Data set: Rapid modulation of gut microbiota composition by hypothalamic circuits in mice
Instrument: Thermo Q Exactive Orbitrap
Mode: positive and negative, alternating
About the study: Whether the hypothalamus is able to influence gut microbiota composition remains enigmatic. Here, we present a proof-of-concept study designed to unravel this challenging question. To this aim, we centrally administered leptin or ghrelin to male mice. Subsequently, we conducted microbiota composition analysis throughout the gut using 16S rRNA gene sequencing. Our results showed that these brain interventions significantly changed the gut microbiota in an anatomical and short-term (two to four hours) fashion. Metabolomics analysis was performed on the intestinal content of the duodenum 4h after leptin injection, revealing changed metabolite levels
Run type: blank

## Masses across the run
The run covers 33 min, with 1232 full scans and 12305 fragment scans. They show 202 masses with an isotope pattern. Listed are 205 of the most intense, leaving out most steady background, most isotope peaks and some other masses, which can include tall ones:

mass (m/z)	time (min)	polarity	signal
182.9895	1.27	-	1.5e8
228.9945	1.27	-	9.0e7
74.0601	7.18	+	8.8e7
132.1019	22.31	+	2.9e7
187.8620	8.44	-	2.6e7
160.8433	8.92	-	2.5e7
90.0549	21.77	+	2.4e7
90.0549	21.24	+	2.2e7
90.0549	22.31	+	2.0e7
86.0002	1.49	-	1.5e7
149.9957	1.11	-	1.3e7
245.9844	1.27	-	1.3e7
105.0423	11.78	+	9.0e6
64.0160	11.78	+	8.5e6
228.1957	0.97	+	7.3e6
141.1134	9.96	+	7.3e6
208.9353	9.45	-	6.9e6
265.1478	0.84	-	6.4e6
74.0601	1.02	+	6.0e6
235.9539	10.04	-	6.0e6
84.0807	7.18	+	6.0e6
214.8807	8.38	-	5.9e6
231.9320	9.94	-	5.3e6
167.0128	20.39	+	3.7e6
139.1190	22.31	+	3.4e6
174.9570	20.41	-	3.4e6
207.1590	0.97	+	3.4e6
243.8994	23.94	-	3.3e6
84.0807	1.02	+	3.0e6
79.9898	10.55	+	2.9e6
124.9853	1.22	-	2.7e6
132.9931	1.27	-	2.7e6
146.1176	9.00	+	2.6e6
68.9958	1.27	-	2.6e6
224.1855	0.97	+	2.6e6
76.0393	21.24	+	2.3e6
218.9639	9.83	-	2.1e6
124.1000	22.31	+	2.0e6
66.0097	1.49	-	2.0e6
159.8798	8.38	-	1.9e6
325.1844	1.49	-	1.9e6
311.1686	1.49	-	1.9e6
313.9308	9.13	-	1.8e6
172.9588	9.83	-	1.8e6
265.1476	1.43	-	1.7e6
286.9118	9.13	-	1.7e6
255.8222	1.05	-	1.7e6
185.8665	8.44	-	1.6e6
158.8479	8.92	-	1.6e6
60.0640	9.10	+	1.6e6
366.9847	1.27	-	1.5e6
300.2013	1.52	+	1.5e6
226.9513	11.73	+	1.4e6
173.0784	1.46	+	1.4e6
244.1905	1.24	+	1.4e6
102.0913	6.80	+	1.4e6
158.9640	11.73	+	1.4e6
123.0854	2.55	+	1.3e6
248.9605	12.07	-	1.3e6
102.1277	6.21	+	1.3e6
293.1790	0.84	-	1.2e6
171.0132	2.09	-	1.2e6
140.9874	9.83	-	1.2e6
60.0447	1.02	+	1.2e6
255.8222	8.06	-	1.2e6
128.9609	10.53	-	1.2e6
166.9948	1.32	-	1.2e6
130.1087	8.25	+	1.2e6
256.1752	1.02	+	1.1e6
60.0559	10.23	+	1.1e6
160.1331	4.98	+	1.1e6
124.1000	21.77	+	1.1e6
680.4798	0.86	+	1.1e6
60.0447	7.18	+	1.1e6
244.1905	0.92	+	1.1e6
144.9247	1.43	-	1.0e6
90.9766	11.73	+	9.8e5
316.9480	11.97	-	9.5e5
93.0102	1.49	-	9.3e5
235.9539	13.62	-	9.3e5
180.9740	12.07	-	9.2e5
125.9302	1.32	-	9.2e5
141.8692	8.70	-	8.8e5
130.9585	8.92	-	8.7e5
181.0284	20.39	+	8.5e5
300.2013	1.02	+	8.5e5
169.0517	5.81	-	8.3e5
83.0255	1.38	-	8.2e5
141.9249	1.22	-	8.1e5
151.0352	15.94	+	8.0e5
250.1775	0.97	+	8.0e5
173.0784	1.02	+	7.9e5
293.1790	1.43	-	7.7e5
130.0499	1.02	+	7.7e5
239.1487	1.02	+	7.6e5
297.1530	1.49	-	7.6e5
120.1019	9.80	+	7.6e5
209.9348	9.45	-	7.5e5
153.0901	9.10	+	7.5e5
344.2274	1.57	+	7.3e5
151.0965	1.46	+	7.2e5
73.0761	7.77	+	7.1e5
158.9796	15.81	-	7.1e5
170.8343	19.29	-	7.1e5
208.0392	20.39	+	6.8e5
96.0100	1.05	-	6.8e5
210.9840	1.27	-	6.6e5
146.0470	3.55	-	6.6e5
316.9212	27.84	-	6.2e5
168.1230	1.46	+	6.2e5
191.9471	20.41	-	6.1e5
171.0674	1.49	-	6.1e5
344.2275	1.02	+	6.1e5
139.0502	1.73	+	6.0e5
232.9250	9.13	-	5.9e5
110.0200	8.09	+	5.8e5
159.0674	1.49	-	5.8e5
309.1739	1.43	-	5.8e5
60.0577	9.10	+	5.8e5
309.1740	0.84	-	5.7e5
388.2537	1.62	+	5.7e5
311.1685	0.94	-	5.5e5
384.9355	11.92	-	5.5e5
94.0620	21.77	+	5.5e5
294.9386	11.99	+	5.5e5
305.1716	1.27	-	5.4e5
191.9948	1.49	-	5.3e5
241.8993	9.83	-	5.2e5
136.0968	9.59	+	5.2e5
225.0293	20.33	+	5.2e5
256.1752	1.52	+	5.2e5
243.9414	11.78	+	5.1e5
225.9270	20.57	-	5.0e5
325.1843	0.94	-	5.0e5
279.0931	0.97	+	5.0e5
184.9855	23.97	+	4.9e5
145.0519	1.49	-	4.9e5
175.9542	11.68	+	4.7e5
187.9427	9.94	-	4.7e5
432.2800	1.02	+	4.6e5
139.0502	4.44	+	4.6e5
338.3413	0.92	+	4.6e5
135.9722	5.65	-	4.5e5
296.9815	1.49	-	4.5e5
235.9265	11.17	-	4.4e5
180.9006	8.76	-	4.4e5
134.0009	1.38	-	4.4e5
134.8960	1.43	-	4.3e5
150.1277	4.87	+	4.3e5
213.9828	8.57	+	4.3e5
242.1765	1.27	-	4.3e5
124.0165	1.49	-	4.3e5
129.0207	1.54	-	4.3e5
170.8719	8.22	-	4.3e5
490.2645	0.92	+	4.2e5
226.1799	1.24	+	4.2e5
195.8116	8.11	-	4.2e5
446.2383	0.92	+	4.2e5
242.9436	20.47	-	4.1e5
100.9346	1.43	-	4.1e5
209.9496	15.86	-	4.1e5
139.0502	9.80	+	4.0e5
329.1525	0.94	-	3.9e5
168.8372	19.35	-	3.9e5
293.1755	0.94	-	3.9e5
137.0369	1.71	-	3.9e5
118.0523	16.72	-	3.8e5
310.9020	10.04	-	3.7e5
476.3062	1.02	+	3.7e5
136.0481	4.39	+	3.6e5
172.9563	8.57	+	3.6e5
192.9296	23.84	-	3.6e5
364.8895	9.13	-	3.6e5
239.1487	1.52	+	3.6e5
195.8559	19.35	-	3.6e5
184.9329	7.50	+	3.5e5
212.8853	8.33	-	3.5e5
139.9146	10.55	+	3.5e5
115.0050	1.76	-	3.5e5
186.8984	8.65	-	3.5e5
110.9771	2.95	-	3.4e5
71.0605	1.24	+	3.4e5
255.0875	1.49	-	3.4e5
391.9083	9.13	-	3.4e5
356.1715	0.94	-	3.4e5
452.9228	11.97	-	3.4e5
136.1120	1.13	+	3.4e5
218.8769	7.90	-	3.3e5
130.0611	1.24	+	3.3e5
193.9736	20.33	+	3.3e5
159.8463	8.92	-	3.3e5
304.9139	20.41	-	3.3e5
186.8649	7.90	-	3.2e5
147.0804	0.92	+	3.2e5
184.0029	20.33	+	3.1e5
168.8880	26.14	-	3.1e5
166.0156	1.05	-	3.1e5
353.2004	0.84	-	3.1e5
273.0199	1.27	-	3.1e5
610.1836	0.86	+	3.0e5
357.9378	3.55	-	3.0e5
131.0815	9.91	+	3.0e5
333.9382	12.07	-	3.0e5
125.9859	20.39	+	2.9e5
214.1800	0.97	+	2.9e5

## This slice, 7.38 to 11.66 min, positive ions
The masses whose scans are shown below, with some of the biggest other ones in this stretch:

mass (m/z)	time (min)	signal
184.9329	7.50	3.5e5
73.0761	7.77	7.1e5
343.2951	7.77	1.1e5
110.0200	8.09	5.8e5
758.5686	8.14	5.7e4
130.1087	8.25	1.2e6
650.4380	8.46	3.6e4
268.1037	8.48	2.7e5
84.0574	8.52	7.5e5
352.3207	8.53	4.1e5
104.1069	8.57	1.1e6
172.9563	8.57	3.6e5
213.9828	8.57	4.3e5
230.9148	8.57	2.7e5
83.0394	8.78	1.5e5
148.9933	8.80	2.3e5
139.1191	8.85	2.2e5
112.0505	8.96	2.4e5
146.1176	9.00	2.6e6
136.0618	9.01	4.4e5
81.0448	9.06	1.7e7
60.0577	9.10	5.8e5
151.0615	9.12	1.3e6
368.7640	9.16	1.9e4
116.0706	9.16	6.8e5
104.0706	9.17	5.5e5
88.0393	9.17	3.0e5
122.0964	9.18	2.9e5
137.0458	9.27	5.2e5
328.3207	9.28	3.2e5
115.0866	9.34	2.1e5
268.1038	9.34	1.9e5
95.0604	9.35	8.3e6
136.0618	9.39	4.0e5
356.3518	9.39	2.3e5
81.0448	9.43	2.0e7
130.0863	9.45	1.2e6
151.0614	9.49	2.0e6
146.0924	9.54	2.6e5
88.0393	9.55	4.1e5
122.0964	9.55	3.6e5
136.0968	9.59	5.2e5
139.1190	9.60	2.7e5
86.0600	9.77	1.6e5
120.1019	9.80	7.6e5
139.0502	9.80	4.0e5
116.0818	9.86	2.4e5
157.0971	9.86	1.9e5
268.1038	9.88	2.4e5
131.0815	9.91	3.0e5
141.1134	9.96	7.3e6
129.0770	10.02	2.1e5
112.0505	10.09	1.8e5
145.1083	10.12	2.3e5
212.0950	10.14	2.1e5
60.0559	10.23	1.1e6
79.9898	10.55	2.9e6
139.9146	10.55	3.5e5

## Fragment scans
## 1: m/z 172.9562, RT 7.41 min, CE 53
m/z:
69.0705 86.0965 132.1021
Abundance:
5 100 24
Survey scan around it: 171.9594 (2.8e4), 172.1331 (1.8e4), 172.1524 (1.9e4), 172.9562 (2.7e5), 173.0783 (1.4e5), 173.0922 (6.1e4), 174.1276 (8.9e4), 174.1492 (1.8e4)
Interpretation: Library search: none. No confident formula.

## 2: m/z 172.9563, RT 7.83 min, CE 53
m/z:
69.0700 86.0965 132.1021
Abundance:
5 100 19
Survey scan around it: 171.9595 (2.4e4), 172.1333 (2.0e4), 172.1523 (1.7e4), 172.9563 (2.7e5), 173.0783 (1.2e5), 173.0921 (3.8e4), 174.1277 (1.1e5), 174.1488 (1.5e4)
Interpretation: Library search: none. No confident formula.

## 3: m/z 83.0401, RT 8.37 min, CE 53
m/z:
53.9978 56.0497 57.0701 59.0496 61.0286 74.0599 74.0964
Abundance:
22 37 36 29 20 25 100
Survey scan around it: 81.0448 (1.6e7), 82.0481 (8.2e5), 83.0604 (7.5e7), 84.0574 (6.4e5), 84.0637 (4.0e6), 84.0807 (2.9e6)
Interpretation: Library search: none. No confident formula. The spectrum may be mixed.

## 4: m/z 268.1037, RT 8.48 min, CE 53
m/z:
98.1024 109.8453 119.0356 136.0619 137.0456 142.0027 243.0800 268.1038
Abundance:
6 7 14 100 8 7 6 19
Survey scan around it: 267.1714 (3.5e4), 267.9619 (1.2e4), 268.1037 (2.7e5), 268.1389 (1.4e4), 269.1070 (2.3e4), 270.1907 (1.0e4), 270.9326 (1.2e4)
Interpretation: Likely Adenosine, Nc1ncnc2c1ncn2C1OC(CO)C(O)C1O (C10H13N5O4, [M+H]+). Likely class: Purine nucleosides.
Candidates for C10H13N5O4 [M+H]+, with the chance of each: Adenosine, Nc1ncnc2c1ncn2C1OC(CO)C(O)C1O (0.83) | something else (0.17)

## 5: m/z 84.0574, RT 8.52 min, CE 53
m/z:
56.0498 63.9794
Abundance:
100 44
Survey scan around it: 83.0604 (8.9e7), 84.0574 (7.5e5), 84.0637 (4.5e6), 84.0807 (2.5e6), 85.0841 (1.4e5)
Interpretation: C3H6N3+; most likely C3H5N3 as [M+H]+. No structure assigned. The spectrum may be mixed.

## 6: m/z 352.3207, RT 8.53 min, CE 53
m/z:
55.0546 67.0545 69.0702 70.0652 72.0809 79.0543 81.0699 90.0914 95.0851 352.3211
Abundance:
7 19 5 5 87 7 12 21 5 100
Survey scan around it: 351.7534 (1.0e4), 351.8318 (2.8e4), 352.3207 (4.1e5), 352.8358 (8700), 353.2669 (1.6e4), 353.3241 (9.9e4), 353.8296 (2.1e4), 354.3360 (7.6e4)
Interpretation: Assigned ions: 90.0914 C4H12NO+, 72.0809 C4H10N+, 67.0545 C5H7+. [M+H]+ of C22H41NO2; a weak lead is 2-(dimethylamino)ethyl (9Z,12Z)-octadeca-9,12-dienoate, CCCCCC=CCC=CCCCCCCCC(=O)OCCN(C)C or something close to it. Likely class: Fatty Acyls.

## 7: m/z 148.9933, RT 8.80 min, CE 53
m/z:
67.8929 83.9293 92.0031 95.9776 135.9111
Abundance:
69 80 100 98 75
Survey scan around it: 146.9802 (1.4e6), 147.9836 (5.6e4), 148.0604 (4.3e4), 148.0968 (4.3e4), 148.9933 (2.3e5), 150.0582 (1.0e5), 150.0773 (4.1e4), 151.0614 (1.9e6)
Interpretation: Likely inorganic or metal-containing ion.

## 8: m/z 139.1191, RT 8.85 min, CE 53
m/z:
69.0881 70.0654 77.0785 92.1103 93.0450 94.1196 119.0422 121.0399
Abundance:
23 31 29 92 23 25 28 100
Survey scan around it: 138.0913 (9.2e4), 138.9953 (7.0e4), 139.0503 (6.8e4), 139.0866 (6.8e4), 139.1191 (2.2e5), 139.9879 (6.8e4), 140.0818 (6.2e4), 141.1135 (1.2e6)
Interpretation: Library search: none. No confident formula. The spectrum may be mixed.

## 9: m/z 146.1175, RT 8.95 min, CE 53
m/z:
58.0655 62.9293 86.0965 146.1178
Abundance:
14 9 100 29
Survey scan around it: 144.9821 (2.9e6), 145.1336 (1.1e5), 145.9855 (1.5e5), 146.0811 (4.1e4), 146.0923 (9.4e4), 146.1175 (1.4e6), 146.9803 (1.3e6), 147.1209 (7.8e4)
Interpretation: Ion formula C7H16NO2+; adduct and structure open. Likely class: Carboxylic acids and derivatives.

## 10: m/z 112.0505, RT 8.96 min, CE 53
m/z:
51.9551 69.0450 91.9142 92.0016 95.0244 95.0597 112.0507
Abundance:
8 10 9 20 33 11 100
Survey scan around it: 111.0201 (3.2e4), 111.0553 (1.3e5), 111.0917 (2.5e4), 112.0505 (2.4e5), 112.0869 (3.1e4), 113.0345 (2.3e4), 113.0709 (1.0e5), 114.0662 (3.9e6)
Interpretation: Assigned product ions: 95.0244 C4H3N2O+, 69.0450 C3H5N2+. Tentatively Cytosine, N=c1ccnc(O)[nH]1 (C4H5N3O, [M+H]+).

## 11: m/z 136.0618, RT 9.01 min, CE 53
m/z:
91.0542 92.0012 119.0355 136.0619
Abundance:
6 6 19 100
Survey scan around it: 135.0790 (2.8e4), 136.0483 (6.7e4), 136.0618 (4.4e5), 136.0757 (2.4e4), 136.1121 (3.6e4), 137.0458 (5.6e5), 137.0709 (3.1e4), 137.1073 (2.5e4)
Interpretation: Ion formula C5H6N5+; adduct and structure open.

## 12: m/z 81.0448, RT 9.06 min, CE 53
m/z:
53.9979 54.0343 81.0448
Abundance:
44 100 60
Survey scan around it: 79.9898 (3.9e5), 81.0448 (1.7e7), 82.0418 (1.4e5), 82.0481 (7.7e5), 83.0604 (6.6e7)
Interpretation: C4H5N2+; most likely C4H4N2 as [M+H]+. No structure assigned.

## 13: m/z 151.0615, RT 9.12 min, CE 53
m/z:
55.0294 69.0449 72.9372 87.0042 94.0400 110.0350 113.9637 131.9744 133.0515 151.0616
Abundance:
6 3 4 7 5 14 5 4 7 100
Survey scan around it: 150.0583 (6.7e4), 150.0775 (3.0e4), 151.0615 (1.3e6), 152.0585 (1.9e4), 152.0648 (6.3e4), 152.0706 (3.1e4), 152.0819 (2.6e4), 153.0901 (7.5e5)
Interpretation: Peaks explained: 133.0515 C6H5N4+, 110.0350 C4H4N3O+, 55.0294 C2H3N2+. Ion formula C6H7N4O+; adduct and structure open. Likely class: Imidazopyrimidines.

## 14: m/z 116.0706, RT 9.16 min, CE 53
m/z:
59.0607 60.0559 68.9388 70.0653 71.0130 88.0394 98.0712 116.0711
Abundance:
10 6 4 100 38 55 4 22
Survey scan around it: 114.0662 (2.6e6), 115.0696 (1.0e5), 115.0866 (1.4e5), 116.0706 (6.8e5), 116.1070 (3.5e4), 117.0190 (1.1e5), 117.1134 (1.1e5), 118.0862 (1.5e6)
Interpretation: Fragment formulas: 88.0394 C3H6NO2+, 71.0130 C3H3O2+, 70.0653 C4H8N+. C5H10NO2+; most likely C5H9NO2 as [M+H]+. No structure assigned. Likely class: Carboxylic acids and derivatives.
Candidates for C5H9NO2 [M+H]+, with the chance of each: Proline, O=C(O)C1CCCN1 (0.41) | something else (0.59)

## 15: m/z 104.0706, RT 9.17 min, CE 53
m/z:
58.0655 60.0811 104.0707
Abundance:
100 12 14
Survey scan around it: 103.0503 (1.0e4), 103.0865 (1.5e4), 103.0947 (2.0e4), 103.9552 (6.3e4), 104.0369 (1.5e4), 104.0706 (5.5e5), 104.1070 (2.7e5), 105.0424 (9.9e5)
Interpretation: Assigned ions: 60.0811 C3H10N+, 58.0655 C3H8N+. C4H10NO2+; most likely C4H9NO2 as [M+H]+. No structure assigned.
Candidates for C4H9NO2 [M+H]+, with the chance of each: 2-aminobutyric acid, CCC(N)C(=O)O (0.14) | something else (0.86)

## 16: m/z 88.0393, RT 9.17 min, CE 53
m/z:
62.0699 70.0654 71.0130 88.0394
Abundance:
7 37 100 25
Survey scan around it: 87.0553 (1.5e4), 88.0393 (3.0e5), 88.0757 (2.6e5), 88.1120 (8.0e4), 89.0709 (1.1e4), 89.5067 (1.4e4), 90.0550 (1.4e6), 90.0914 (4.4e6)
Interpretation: Ion formula C3H6NO2+; adduct and structure open.

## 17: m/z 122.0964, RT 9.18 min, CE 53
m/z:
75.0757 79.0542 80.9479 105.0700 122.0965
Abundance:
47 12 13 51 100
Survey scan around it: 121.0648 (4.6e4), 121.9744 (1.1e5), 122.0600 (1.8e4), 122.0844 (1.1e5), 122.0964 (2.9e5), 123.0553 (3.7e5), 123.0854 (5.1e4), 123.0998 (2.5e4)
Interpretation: Assigned product ions: 105.0700 C8H9+, 79.0542 C6H7+. Ion formula C8H12N+; adduct and structure open.

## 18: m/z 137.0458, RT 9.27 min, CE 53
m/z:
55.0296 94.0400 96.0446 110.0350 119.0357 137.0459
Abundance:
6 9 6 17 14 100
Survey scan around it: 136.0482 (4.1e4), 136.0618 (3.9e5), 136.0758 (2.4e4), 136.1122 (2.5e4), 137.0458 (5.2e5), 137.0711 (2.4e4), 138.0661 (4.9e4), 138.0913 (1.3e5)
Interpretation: C5H5N4O+; most likely C5H4N4O as [M+H]+. No structure assigned.
Candidates for C5H4N4O [M+H]+, with the chance of each: Hypoxanthine, Oc1ncnc2nc[nH]c12 (0.26) | Allopurinol, Oc1ncnc2n[nH]cc12 (0.11) | something else (0.63)

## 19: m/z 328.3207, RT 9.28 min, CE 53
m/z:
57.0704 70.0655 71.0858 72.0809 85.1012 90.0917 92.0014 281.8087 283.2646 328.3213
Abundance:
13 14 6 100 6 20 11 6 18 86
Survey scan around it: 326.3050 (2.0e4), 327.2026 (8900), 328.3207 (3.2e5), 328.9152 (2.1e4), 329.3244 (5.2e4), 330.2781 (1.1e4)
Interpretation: Fragments: 90.0917 C4H12NO+, 72.0809 C4H10N+. C20H42NO2+; most likely C20H41NO2 as [M+H]+. No structure assigned. Likely class: Fatty Acyls.
Candidates for C20H41NO2 [M+H]+, with the chance of each: 2-(dimethylamino)ethyl hexadecanoate, CCCCCCCCCCCCCCCC(=O)OCCN(C)C (0.16) | 1-(dimethylamino)ethyl hexadecanoate, CCCCCCCCCCCCCCCC(=O)OC(C)N(C)C (0.09) | something else (0.75)

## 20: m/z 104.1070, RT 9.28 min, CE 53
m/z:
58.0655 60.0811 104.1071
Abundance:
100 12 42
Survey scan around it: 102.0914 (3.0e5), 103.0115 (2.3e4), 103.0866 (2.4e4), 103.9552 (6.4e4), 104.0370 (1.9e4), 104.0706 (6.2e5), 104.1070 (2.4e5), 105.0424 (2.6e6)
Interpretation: Ion formula C5H14NO+; adduct and structure open. Likely class: Organonitrogen compounds.

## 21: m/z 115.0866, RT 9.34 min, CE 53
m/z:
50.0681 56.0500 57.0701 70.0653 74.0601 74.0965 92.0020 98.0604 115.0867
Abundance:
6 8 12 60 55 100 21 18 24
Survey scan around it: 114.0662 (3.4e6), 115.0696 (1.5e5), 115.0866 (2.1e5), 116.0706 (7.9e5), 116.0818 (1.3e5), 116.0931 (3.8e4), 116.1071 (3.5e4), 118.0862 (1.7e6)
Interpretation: Ion formula C5H11N2O+; adduct and structure open. The spectrum may be mixed.

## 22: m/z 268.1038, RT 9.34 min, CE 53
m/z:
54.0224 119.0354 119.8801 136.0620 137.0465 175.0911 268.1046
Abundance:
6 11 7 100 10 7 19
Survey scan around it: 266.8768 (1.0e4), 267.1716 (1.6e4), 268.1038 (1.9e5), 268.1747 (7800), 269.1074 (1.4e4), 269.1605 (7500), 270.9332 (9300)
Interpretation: Likely Adenosine, Nc1ncnc2c1ncn2C1OC(CO)C(O)C1O (C10H13N5O4, [M+H]+). Likely class: Purine nucleosides.
Candidates for C10H13N5O4 [M+H]+, with the chance of each: Adenosine, Nc1ncnc2c1ncn2C1OC(CO)C(O)C1O (0.84) | something else (0.16)

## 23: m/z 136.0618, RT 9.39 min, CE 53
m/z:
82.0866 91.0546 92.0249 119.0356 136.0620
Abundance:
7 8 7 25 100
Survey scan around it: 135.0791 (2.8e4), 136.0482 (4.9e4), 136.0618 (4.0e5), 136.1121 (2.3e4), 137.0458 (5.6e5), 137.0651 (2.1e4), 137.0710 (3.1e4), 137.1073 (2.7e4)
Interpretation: Ion formula C5H6N5+; adduct and structure open. Likely class: Imidazopyrimidines.

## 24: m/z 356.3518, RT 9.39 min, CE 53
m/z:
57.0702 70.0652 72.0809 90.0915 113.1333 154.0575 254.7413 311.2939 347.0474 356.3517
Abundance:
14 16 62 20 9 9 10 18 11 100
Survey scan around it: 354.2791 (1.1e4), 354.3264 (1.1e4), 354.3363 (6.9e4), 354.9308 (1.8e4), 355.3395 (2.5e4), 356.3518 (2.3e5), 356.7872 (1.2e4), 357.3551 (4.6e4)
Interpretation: Fragments: 311.2939 C20H39O2+, 113.1333 C8H17+, 90.0915 C4H12NO+, 72.0809 C4H10N+, 70.0652 C4H8N+, 57.0702 C4H9+. C22H46NO2+; most likely C22H45NO2 as [M+H]+. No structure assigned. Likely class: Fatty Acyls.
Candidates for C22H45NO2 [M+H]+, with the chance of each: 2-(dimethylamino)ethyl octadecanoate, CCCCCCCCCCCCCCCCCC(=O)OCCN(C)C (0.28) | 1-(dimethylamino)ethyl octadecanoate, CCCCCCCCCCCCCCCCCC(=O)OC(C)N(C)C (0.04) | something else (0.68)

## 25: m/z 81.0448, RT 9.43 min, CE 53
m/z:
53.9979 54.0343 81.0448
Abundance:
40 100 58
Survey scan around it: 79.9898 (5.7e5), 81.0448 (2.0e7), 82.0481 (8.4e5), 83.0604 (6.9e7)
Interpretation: C4H5N2+; most likely C4H4N2 as [M+H]+. No structure assigned.

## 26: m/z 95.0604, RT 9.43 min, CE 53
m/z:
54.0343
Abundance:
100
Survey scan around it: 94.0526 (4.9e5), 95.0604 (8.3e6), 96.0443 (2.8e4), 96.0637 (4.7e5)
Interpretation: Ion formula C5H7N2+; adduct and structure open.

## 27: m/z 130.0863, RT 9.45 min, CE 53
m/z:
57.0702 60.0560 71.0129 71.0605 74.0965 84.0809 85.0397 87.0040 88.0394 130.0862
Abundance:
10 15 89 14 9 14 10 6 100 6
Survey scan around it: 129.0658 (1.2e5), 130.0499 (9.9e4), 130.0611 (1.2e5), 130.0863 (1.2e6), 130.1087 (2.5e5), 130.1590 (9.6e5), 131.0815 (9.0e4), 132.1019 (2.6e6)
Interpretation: Fragment formulas: 88.0394 C3H6NO2+, 71.0129 C3H3O2+. C6H12NO2+; most likely C6H11NO2 as [M+H]+. No structure assigned.
Candidates for C6H11NO2 [M+H]+, with the chance of each: CC(C)NC(=O)C=CO (in silico) (0.09) | 3-propoxyprop-2-enamide, CCCOC=CC(N)=O (0.03) | 3-hydroxy-N-propylprop-2-enamide, CCCNC(=O)C=CO (0.03) | something else (0.85)

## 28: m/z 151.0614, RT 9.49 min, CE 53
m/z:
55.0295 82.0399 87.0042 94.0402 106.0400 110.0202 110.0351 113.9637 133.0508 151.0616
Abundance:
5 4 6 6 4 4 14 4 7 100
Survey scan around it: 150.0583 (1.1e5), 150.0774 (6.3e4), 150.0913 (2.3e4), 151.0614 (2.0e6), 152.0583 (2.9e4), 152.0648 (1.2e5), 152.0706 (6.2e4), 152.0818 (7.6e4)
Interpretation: Ion formula C6H7N4O+; adduct and structure open. Likely class: Imidazopyrimidines.

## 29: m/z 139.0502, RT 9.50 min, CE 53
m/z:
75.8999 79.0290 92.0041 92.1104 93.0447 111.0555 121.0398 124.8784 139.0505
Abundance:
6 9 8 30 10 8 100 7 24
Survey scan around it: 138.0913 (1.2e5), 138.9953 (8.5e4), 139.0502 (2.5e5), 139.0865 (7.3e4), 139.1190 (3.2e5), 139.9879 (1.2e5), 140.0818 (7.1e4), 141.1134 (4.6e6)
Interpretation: C6H7N2O2+; most likely C6H6N2O2 as [M+H]+. No structure assigned.
Candidates for C6H6N2O2 [M+H]+, with the chance of each: Urocanic acid, O=C(O)C=Cc1cnc[nH]1 (0.29) | 4-aminonicotinic acid, Nc1ccncc1C(=O)O (0.06) | 2-aminonicotinic acid, Nc1ncccc1C(=O)O (0.05) | something else (0.60)

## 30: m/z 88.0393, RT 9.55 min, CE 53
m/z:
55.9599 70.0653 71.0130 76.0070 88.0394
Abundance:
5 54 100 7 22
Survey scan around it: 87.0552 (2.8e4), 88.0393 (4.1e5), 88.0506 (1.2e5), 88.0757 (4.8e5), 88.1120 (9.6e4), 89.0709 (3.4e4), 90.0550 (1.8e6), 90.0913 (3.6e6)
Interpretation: Ion formula C3H6NO2+; adduct and structure open.

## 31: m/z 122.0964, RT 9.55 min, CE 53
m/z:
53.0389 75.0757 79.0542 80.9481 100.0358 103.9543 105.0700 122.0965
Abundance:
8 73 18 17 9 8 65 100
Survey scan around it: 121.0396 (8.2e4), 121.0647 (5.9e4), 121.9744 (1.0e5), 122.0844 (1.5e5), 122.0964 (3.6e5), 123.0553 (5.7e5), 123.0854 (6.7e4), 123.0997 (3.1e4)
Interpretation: Ion formula C8H12N+; adduct and structure open.

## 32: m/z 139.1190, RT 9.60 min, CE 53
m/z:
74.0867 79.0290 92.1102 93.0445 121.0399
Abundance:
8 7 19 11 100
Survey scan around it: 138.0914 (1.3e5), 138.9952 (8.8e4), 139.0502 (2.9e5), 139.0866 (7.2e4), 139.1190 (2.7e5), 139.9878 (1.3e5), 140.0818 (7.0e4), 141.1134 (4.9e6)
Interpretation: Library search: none. No confident formula. The spectrum may be mixed.

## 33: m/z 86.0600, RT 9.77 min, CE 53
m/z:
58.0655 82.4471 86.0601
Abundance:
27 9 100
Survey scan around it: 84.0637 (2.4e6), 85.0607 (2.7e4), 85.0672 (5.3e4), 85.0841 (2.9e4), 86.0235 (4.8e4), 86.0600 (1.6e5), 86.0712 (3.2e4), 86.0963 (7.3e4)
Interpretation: Ion formula C4H8NO+; adduct and structure open. This scan alone may not settle the call.
Candidates for C4H7NO [M+H]+, with the chance of each: 1,3-dimethylaziridin-2-one, CC1C(=O)N1C (0.08) | 3-ethylaziridin-2-one, CCC1NC1=O (0.04) | something else (0.88)

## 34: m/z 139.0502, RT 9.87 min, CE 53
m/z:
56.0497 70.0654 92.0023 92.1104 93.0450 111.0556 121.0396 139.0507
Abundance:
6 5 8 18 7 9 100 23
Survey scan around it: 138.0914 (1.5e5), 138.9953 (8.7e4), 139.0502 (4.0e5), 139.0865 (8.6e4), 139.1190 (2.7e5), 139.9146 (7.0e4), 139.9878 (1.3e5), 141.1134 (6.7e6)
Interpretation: C6H7N2O2+; most likely C6H6N2O2 as [M+H]+. No structure assigned.
Candidates for C6H6N2O2 [M+H]+, with the chance of each: Urocanic acid, O=C(O)C=Cc1cnc[nH]1 (0.29) | 2-aminonicotinic acid, Nc1ncccc1C(=O)O (0.05) | 4-aminonicotinic acid, Nc1ccncc1C(=O)O (0.04) | something else (0.62)

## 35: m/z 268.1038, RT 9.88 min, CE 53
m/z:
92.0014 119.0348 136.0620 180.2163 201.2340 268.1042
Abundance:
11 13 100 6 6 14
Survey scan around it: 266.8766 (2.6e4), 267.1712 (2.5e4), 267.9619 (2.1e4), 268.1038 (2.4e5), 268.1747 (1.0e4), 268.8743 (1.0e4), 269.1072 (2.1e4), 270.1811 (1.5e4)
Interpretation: C10H14N5O4+; most likely C10H13N5O4 as [M+H]+. No structure assigned.
Candidates for C10H13N5O4 [M+H]+, with the chance of each: Adenosine, Nc1ncnc2c1ncn2C1OC(CO)C(O)C1O (0.26) | 2-(hydroxymethyl)-5-(2-imino-1H-purin-9-yl)oxolane-3,4-diol, N=c1nc2c(c[nH]1)ncn2C1OC(CO)C(O)C1O (0.03) | something else (0.71)

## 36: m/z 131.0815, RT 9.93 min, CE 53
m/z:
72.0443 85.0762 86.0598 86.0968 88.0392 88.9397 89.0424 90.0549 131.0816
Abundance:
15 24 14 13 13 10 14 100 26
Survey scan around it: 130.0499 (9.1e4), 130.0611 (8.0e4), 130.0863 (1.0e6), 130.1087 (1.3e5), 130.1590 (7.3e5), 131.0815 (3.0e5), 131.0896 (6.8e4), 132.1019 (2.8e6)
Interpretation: Ion formula C5H11N2O2+; adduct and structure open. Likely class: Carboxylic acids and derivatives.

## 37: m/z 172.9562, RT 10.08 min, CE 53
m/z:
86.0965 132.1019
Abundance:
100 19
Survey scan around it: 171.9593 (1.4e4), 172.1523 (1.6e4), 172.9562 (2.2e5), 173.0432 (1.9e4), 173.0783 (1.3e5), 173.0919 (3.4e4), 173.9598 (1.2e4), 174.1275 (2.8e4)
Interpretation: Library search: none. No confident formula.

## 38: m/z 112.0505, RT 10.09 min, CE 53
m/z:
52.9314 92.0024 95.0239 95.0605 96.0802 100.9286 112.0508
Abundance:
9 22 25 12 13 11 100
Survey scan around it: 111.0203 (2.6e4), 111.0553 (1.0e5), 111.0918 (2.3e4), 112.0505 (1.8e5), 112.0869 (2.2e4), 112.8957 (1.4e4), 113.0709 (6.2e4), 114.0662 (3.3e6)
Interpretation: C4H6N3O+; most likely C4H5N3O as [M+H]+. No structure assigned.

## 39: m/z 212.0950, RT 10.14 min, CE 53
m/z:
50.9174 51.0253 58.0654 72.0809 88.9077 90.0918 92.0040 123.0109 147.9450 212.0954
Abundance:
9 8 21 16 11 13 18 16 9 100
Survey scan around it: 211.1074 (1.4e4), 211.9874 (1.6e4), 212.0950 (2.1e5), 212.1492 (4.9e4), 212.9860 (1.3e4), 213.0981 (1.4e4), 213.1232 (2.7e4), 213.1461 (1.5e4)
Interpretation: Ion formula C7H18NO4S+; adduct and structure open. Likely class: Organic sulfonic acids and derivatives. This scan alone may not settle the call.

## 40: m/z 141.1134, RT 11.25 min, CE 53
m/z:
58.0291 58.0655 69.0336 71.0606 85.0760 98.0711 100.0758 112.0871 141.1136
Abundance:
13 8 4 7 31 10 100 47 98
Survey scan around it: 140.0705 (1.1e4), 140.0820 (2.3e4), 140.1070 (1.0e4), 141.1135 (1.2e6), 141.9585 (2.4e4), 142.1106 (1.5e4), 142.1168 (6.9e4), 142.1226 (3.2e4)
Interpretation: Ion formula C6H13N4+; adduct and structure open.

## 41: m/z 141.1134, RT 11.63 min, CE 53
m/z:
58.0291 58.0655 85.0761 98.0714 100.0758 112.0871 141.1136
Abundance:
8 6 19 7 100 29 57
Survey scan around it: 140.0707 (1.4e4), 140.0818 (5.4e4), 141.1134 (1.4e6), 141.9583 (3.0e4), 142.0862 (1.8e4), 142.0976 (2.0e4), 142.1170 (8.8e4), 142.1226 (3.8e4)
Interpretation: Peaks explained: 112.0871 C5H10N3+, 98.0714 C4H8N3+, 85.0761 C4H9N2+. Ion formula C6H13N4+; adduct and structure open.

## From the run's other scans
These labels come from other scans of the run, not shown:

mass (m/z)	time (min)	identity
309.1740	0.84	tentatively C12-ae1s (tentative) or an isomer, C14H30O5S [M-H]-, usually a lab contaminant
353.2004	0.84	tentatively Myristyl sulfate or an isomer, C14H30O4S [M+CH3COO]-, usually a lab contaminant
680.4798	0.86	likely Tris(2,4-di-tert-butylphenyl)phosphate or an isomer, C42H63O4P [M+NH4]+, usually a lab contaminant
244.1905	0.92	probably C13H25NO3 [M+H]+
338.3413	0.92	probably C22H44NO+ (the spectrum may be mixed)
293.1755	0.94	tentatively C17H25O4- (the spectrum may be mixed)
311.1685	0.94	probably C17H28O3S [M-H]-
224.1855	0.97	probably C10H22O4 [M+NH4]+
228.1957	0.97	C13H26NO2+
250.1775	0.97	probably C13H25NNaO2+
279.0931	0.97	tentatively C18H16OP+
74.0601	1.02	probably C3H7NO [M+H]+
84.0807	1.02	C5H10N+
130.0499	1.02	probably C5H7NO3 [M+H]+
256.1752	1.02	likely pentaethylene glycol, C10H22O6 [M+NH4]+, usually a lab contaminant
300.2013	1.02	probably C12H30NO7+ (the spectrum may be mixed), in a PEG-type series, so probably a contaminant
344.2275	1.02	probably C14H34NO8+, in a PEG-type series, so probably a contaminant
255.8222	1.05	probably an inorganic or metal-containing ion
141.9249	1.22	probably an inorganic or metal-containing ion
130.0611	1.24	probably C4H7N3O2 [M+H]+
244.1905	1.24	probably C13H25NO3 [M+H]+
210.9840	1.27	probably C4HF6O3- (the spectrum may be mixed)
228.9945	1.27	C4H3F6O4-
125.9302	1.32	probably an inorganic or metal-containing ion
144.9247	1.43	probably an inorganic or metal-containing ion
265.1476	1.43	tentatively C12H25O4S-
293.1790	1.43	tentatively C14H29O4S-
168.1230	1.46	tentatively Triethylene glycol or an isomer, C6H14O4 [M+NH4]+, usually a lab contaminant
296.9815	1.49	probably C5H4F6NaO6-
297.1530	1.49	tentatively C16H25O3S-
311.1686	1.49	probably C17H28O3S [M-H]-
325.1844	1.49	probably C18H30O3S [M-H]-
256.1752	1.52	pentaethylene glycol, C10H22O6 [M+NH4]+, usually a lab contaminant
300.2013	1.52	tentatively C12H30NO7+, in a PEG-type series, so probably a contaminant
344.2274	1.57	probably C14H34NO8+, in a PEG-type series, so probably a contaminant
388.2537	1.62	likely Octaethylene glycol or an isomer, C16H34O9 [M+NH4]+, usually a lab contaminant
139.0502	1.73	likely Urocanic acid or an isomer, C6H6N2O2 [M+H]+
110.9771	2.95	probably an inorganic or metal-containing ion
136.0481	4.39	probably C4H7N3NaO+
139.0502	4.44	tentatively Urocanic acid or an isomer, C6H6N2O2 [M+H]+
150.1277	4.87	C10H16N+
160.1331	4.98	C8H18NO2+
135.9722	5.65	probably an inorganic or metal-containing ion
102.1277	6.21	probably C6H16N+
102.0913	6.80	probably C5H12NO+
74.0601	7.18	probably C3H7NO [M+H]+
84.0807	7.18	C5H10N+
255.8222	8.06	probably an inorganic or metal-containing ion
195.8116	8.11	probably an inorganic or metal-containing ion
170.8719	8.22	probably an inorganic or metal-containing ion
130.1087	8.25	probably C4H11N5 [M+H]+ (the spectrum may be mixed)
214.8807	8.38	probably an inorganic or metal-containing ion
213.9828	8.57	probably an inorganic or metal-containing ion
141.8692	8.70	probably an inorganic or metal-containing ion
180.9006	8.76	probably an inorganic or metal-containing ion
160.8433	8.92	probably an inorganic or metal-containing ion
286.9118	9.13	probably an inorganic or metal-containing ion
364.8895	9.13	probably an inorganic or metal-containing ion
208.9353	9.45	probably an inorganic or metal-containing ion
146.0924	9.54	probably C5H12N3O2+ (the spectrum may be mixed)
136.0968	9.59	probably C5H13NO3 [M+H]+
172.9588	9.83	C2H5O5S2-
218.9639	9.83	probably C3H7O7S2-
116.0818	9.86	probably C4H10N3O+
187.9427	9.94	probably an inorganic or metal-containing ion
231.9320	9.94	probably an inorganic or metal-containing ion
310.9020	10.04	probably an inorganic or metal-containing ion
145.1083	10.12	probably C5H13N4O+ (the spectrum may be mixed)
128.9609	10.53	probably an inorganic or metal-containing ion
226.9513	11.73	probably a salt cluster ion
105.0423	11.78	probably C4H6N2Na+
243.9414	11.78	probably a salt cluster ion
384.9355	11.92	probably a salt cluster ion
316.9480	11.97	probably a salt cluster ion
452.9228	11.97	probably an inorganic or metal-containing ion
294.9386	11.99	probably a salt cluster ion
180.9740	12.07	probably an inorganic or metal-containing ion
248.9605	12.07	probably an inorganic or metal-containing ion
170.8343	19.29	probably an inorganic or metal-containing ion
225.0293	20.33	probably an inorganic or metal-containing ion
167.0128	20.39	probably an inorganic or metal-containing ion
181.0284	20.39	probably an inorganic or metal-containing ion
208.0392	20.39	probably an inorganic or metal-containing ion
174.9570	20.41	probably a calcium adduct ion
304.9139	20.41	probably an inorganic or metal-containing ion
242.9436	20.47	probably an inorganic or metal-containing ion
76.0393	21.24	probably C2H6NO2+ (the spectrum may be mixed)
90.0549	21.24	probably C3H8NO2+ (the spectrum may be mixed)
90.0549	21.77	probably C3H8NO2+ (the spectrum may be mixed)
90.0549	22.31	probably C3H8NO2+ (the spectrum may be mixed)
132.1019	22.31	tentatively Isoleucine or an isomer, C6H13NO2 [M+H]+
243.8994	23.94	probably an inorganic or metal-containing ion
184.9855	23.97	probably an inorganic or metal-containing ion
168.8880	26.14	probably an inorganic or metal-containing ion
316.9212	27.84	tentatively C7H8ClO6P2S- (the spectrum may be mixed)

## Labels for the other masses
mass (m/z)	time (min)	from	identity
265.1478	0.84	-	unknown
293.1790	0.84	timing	probably [M-H]- of the molecule that gives 353.2004 (tentatively Myristyl sulfate or an isomer), usually a lab contaminant
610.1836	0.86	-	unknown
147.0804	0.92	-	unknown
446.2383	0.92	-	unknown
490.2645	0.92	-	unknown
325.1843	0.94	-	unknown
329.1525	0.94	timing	probably [M+Cl]- of the molecule that gives 293.1755 (tentatively C17H26O4)
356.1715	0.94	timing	probably [M+NO3]- of the molecule that gives 293.1755 (tentatively C17H26O4)
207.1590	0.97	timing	probably [M+H]+ of the molecule that gives 224.1855 (C10H22O4)
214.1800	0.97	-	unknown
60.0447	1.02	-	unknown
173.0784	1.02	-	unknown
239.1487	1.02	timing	probably [M+H]+ of the molecule that gives 256.1752 (likely pentaethylene glycol), usually a lab contaminant
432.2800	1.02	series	likely a PEG-type polymer or detergent, in a series 44.026 Da apart in neutral mass
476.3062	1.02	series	likely a PEG-type polymer or detergent, in a series 44.026 Da apart in neutral mass
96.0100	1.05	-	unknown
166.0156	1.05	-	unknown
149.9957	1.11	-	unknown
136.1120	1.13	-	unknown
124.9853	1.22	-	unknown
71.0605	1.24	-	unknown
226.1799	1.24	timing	probably [M+H-H2O]+ of the molecule that gives 244.1905 (C13H25NO3)
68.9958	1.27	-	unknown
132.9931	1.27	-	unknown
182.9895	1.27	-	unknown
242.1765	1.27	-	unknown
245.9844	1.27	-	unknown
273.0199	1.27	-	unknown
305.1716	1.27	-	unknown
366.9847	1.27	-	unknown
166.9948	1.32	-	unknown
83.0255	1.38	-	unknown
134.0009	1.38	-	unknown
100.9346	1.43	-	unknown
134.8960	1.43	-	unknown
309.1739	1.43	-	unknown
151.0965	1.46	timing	probably [M+H]+ of the molecule that gives 168.1230 (tentatively Triethylene glycol or an isomer), usually a lab contaminant
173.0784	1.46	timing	probably [M+Na]+ of the molecule that gives 168.1230 (tentatively Triethylene glycol or an isomer), usually a lab contaminant
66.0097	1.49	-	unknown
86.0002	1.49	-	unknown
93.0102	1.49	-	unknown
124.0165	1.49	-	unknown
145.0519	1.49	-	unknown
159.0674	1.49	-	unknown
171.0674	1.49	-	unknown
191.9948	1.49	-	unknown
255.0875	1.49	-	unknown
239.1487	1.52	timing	probably [M+H]+ of the molecule that gives 256.1752 (pentaethylene glycol), usually a lab contaminant
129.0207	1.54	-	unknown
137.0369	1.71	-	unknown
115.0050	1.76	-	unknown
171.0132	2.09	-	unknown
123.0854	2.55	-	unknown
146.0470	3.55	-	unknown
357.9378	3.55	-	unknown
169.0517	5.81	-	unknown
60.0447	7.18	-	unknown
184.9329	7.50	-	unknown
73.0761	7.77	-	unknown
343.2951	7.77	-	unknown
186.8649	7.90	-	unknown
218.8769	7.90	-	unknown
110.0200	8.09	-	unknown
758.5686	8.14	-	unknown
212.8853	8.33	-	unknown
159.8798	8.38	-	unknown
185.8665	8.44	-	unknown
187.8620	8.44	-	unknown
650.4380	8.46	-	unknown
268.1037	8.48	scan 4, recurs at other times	likely Adenosine, C10H13N5O4 [M+H]+ (perhaps background, or a peak's tail)
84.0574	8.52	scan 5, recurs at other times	probably C3H5N3 [M+H]+ (the spectrum may be mixed) (perhaps background, or a peak's tail)
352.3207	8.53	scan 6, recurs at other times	tentatively 2-(dimethylamino)ethyl (9Z,12Z)-octadeca-9,12-dienoate or an isomer, C22H41NO2 [M+H]+ (perhaps background, or a peak's tail)
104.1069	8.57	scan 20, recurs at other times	C5H14NO+ (perhaps background, or a peak's tail)
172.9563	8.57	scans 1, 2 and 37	unknown
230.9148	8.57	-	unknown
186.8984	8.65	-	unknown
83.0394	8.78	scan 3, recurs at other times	unknown (perhaps background, or a peak's tail)
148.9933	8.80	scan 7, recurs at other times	probably an inorganic or metal-containing ion (perhaps background, or a peak's tail)
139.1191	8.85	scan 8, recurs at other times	unknown (perhaps background, or a peak's tail)
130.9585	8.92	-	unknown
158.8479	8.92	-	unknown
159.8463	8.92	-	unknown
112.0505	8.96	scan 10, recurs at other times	tentatively Cytosine, C4H5N3O [M+H]+ (perhaps background, or a peak's tail)
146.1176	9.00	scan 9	C7H16NO2+
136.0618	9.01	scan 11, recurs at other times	C5H6N5+ (perhaps background, or a peak's tail)
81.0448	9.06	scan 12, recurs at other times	probably C4H4N2 [M+H]+ (perhaps background, or a peak's tail)
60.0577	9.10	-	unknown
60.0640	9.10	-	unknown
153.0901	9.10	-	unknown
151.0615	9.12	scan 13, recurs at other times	C6H7N4O+ (perhaps background, or a peak's tail)
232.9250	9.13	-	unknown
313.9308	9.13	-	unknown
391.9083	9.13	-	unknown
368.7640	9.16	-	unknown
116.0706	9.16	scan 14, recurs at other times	probably C5H9NO2 [M+H]+ (perhaps background, or a peak's tail)
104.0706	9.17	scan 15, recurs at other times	probably C4H9NO2 [M+H]+ (perhaps background, or a peak's tail)
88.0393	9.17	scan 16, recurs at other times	C3H6NO2+ (perhaps background, or a peak's tail)
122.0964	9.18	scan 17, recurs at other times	C8H12N+ (perhaps background, or a peak's tail)
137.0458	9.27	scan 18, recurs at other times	probably C5H4N4O [M+H]+ (perhaps background, or a peak's tail)
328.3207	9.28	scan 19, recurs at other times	probably C20H41NO2 [M+H]+ (perhaps background, or a peak's tail)
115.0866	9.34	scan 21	C5H11N2O+ (the spectrum may be mixed)
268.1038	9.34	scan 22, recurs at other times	likely Adenosine, C10H13N5O4 [M+H]+ (perhaps background, or a peak's tail)
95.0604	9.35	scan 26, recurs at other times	C5H7N2+ (perhaps background, or a peak's tail)
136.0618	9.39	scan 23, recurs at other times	C5H6N5+ (perhaps background, or a peak's tail)
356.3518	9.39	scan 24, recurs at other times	probably C22H45NO2 [M+H]+ (perhaps background, or a peak's tail)
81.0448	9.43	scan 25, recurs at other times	probably C4H4N2 [M+H]+ (perhaps background, or a peak's tail)
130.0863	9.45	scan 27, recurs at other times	probably C6H11NO2 [M+H]+ (perhaps background, or a peak's tail)
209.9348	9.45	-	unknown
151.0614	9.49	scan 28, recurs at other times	C6H7N4O+ (perhaps background, or a peak's tail)
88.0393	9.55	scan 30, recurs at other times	C3H6NO2+ (perhaps background, or a peak's tail)
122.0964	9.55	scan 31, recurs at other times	probably C8H12N+ (perhaps background, or a peak's tail)
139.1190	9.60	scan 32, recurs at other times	unknown (perhaps background, or a peak's tail)
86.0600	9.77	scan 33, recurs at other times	probably C4H8NO+ (perhaps background, or a peak's tail)
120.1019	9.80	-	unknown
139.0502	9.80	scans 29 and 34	probably C6H6N2O2 [M+H]+
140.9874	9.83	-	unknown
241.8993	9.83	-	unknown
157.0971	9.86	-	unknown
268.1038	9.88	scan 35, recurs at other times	probably C10H13N5O4 [M+H]+ (perhaps background, or a peak's tail)
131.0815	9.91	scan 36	C5H11N2O2+
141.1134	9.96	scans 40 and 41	probably C6H13N4+
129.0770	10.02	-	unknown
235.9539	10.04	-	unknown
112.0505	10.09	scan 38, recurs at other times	probably C4H5N3O [M+H]+ (perhaps background, or a peak's tail)
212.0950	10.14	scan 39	probably C7H18NO4S+
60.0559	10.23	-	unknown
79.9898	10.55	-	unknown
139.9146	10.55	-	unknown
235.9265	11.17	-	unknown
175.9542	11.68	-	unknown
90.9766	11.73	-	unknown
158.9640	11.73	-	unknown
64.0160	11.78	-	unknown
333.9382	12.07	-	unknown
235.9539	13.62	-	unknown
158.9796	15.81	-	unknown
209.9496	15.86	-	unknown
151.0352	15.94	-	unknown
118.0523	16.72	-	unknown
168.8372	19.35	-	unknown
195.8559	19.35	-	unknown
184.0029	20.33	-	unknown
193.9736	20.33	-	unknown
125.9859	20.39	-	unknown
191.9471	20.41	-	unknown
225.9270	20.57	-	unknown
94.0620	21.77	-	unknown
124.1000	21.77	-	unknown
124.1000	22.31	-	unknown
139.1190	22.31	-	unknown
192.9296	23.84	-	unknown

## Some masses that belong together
- At 0.84 min, 2 masses probably come from one molecule, tentatively Myristyl sulfate or an isomer (C14H30O4S), usually a lab contaminant: 353.2004 [M+CH3COO]- and 293.1790 [M-H]-.
- At 0.94 min, 3 masses probably come from one molecule, C17H26O4: 293.1755 [M-H]-, 329.1525 [M+Cl]- and 356.1715 [M+NO3]-.
- At 0.97 min, 2 masses probably come from one molecule, C10H22O4: 224.1855 [M+NH4]+ and 207.1590 [M+H]+.
- At 1.02 min, 2 masses probably come from one molecule, likely pentaethylene glycol (C10H22O6), usually a lab contaminant: 256.1752 [M+NH4]+ and 239.1487 [M+H]+.
- At 1.24 min, 2 masses probably come from one molecule, C13H25NO3: 244.1905 [M+H]+ and 226.1799 [M+H-H2O]+.
- At 1.46 min, 3 masses probably come from one molecule, tentatively Triethylene glycol or an isomer (C6H14O4), usually a lab contaminant: 168.1230 [M+NH4]+, 151.0965 [M+H]+ and 173.0784 [M+Na]+.
- At 1.52 min, 2 masses probably come from one molecule, pentaethylene glycol (C10H22O6), usually a lab contaminant: 256.1752 [M+NH4]+ and 239.1487 [M+H]+.